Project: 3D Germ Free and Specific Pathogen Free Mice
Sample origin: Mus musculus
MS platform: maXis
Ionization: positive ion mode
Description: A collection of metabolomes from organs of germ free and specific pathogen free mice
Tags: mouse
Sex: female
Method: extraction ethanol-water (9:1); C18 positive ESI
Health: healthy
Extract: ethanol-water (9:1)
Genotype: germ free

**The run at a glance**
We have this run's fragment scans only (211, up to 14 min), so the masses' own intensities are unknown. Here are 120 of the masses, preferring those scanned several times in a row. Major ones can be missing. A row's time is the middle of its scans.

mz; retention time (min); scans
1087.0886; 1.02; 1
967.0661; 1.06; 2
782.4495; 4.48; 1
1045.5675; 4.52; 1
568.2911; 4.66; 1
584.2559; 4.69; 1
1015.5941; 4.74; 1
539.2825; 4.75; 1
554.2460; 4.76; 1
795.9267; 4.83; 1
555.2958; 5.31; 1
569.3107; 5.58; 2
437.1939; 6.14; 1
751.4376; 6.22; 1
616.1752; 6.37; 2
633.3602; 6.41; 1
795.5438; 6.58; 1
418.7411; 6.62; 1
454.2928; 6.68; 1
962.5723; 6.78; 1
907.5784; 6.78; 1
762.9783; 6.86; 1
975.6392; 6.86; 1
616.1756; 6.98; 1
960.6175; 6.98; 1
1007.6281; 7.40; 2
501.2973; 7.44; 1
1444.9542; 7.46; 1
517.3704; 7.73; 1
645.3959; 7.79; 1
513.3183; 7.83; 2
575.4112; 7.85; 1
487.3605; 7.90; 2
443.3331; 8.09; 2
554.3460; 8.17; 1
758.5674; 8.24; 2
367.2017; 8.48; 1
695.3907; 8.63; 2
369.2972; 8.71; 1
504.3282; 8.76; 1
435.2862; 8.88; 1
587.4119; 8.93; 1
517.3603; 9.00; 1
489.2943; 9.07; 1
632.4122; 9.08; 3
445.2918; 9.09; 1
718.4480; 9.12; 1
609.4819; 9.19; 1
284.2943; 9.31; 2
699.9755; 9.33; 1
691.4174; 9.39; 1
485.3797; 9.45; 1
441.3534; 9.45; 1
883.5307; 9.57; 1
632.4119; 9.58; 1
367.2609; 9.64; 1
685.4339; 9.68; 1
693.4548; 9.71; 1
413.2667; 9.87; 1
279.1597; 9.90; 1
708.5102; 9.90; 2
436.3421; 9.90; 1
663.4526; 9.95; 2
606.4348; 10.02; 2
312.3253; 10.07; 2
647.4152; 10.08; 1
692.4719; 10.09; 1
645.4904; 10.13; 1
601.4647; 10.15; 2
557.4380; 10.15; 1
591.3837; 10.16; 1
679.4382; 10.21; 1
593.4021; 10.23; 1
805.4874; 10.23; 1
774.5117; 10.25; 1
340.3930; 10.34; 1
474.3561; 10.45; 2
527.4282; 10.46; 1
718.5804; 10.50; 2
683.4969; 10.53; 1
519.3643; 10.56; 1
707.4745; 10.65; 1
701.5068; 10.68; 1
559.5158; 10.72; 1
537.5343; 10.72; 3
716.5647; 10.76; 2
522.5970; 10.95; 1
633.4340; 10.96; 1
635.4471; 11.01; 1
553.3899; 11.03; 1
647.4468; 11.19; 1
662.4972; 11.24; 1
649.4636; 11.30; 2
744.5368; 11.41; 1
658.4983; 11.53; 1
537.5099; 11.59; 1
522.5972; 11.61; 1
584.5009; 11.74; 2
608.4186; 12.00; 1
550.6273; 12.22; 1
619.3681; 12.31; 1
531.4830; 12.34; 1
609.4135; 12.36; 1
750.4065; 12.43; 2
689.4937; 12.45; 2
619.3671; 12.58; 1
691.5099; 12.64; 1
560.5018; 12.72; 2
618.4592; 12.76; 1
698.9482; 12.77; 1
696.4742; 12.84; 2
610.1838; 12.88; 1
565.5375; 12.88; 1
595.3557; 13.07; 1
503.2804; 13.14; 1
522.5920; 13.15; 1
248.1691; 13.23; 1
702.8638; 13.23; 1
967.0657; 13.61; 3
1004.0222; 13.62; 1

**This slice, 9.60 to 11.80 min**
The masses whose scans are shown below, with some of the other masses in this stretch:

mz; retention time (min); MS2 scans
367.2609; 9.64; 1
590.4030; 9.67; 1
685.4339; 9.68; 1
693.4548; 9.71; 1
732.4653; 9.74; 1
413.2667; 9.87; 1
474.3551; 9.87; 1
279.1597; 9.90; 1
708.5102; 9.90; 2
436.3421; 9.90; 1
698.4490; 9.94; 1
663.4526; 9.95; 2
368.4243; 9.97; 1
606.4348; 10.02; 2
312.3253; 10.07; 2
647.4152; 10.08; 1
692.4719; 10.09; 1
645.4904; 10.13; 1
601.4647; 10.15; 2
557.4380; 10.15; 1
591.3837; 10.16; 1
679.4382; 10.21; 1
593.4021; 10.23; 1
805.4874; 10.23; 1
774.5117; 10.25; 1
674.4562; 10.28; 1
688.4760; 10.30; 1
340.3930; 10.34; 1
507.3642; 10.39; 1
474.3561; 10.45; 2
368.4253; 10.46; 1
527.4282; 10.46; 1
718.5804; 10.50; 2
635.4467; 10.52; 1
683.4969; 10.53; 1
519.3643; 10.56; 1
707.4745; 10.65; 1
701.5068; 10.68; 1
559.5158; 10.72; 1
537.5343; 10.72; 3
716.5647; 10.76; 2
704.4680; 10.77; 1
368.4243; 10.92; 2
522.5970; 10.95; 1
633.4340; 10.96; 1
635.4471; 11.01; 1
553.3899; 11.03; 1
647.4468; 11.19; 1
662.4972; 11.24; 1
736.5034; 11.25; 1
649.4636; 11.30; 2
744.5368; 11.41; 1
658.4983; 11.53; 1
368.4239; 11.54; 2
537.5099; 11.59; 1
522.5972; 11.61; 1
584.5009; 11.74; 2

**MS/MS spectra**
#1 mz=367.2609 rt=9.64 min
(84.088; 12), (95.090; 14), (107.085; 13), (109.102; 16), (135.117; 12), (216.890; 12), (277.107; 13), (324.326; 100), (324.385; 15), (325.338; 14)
Ion formula probably C25H35O2+. This spectrum alone may not be enough to confirm it. Much of the strong signal is not assigned to this ion.

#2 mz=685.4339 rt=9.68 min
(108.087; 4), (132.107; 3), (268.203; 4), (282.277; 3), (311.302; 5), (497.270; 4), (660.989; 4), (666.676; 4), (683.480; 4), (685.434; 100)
Ion formula probably C42H63NaO4P+. Another ion of the same compound would help confirm this.

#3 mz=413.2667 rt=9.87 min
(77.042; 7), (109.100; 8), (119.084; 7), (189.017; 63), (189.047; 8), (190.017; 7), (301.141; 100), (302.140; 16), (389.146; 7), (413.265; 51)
Ion C24H38NaO4+, likely [M+Na]+ of C24H38O4; structure open. Class: Benzene and substituted derivatives.
Candidates for C24H38O4 [M+Na]+, with the chance of each: Dioctyl Phthalate, CCCCCCCCOC(=O)c1ccccc1C(=O)OCCCCCCCC, p=0.26 | Diisooctyl phthalate, CC(C)CCCCCOC(=O)c1ccccc1C(=O)OCCCCCC(C)C, p=0.13 | not listed, p=0.61
Annotated peaks: 109.100: C8H13+ | 189.017: C8H6NaO4+ | 301.141: C16H22NaO4+ | 413.265: C24H38NaO4+ (precursor)

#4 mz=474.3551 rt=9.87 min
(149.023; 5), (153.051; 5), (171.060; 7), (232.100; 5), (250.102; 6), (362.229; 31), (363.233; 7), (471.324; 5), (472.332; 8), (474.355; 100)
Ion formula probably C29H48NO4+. A better scan would help confirm this.

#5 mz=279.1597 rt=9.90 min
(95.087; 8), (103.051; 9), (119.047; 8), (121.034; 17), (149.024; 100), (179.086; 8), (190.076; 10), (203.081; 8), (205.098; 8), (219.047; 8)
Ion formula C16H23O4+; adduct and structure open.

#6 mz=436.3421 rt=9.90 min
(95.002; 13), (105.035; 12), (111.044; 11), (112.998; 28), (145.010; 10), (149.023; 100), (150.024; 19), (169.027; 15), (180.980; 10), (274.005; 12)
Ion formula probably C26H46NO4+.

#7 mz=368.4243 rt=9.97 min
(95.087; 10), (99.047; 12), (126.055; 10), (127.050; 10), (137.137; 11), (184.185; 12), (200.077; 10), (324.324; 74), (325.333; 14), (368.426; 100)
Ion formula probably C25H54N+. Much of the strong signal is not assigned to this ion.

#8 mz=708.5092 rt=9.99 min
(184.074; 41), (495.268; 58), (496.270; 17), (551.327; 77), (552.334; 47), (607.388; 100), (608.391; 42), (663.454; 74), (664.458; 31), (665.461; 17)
Losses from the precursor: C2H7N to 663.454. Formula: undetermined. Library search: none.

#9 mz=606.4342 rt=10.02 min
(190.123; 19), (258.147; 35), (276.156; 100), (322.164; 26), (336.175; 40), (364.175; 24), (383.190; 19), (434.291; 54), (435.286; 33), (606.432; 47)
Formula: undetermined. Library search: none.

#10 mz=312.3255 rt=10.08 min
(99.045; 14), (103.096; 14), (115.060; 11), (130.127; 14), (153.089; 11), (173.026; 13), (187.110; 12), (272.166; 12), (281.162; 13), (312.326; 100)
Ion formula probably C20H42NO+.

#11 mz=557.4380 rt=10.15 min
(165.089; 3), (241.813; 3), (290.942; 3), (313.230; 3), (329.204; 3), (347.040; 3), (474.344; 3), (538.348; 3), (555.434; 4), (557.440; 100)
Ion formula probably C30H62NaO7+. Another ion of the same compound would help confirm this.

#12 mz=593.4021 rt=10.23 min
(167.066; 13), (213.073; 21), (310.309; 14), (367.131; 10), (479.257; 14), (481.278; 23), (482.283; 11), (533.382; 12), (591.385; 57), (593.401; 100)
Ion formula probably C32H58NaO8+. A better scan would help confirm this.

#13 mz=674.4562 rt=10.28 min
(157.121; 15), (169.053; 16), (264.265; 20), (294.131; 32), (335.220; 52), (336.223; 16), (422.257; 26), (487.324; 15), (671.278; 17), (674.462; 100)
Formula: undetermined. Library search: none.

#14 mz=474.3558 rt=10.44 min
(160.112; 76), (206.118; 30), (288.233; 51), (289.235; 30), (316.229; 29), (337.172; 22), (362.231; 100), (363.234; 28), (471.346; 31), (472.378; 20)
Ion formula C29H48NO4+; adduct and structure open. A better scan would help confirm this.

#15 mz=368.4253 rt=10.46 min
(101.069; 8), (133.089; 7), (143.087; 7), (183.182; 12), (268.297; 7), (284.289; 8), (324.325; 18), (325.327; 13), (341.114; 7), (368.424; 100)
Ion formula probably C25H54N+.

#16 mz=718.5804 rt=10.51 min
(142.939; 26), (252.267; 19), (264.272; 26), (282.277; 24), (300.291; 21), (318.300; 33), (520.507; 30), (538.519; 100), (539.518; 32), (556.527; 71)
Ion C40H80NO9+, likely [M+H]+ of C40H79NO9; structure open.

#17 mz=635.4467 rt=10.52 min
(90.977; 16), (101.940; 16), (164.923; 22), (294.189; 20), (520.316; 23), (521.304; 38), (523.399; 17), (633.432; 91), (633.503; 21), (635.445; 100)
Formula: undetermined. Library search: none.

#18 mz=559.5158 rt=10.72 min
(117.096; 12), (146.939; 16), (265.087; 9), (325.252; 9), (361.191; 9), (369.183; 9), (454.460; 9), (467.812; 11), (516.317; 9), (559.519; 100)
Ion formula probably C34H68N2NaO2+. Another ion of the same compound would help confirm this.

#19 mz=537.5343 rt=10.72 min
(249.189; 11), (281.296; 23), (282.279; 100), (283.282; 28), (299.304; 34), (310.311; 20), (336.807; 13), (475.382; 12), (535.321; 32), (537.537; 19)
Ion formula probably C34H69N2O2+.

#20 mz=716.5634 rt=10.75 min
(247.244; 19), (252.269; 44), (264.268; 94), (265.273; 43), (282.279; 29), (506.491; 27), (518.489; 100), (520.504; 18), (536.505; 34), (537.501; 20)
Ion formula C40H78NO9+; adduct and structure open. A better scan would help confirm this.

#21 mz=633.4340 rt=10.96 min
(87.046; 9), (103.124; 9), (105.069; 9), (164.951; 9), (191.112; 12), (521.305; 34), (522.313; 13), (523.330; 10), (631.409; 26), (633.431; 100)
Ion formula probably C35H62NaO8+. A better scan would help confirm this.

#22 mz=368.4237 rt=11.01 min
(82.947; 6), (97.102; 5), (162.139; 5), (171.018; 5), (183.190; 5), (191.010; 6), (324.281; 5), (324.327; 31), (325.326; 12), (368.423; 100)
Ion formula probably C25H54N+. A better scan would help confirm this.

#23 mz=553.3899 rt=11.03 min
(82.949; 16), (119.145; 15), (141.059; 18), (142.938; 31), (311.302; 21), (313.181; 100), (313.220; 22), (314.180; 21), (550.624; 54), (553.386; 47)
Ion formula probably C30H58NaO5S+. A better scan would help confirm this. Much of the strong signal is not assigned to this ion.

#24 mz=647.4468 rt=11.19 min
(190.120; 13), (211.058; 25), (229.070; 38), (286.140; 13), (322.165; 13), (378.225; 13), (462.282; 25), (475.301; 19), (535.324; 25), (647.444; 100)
Formula: undetermined. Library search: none.

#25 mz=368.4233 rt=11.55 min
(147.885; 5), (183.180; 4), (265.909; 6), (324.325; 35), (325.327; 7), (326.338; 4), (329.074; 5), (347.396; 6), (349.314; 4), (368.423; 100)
Ion formula probably C25H54N+. A better scan would help confirm this.

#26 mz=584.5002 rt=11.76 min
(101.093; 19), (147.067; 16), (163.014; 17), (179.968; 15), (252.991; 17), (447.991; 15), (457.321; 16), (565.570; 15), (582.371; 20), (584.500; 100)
Ion formula C36H67NNaO3+; adduct and structure open. Another ion of the same compound would help confirm this. Much of the strong signal is not assigned to this ion.

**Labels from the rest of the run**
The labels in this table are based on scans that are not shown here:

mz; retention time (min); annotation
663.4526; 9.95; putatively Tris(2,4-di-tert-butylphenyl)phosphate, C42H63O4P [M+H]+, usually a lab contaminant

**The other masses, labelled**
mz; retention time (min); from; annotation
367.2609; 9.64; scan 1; tentatively C25H35O2+ (the spectrum may be mixed)
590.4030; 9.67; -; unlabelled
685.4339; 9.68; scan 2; tentatively C42H63NaO4P+
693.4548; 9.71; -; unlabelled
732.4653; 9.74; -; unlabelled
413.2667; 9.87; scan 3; probably C24H38O4 [M+Na]+
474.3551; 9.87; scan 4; tentatively C29H48NO4+
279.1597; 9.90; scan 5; probably C16H23O4+
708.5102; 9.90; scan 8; unlabelled
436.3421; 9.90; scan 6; tentatively C26H46NO4+
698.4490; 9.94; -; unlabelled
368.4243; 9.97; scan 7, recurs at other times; tentatively C25H54N+ (the spectrum may be mixed) (perhaps background, or a peak's tail)
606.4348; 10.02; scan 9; unlabelled
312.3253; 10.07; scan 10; tentatively C20H42NO+
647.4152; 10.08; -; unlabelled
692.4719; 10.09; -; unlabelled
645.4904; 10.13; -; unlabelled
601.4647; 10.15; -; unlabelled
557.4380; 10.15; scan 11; tentatively C30H62NaO7+
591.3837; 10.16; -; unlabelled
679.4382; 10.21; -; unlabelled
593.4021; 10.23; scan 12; tentatively C32H58NaO8+
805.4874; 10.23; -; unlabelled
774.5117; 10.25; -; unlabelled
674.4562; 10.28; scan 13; unlabelled
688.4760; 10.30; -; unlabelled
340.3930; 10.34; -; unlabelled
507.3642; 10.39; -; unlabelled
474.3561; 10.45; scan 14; probably C29H48NO4+
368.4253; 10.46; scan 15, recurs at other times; tentatively C25H54N+ (perhaps background, or a peak's tail)
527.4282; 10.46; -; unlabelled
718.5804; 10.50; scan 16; probably C40H79NO9 [M+H]+
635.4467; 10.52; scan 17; unlabelled
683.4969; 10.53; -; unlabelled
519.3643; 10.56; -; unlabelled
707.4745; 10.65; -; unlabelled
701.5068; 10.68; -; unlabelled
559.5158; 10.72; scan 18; tentatively C34H68N2NaO2+
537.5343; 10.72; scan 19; tentatively C34H69N2O2+
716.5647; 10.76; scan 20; probably C40H78NO9+
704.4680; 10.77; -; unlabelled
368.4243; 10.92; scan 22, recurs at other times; tentatively C25H54N+ (perhaps background, or a peak's tail)
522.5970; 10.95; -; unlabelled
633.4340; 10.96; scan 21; tentatively C35H62NaO8+
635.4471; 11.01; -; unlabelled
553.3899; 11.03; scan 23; tentatively C30H58NaO5S+ (the spectrum may be mixed)
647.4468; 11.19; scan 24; unlabelled
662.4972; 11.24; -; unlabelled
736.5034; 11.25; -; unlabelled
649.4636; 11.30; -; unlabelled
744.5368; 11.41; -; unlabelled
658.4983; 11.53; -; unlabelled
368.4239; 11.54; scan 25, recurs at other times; tentatively C25H54N+ (perhaps background, or a peak's tail)
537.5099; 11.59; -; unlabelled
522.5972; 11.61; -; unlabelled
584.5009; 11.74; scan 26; probably C36H67NNaO3+ (the spectrum may be mixed)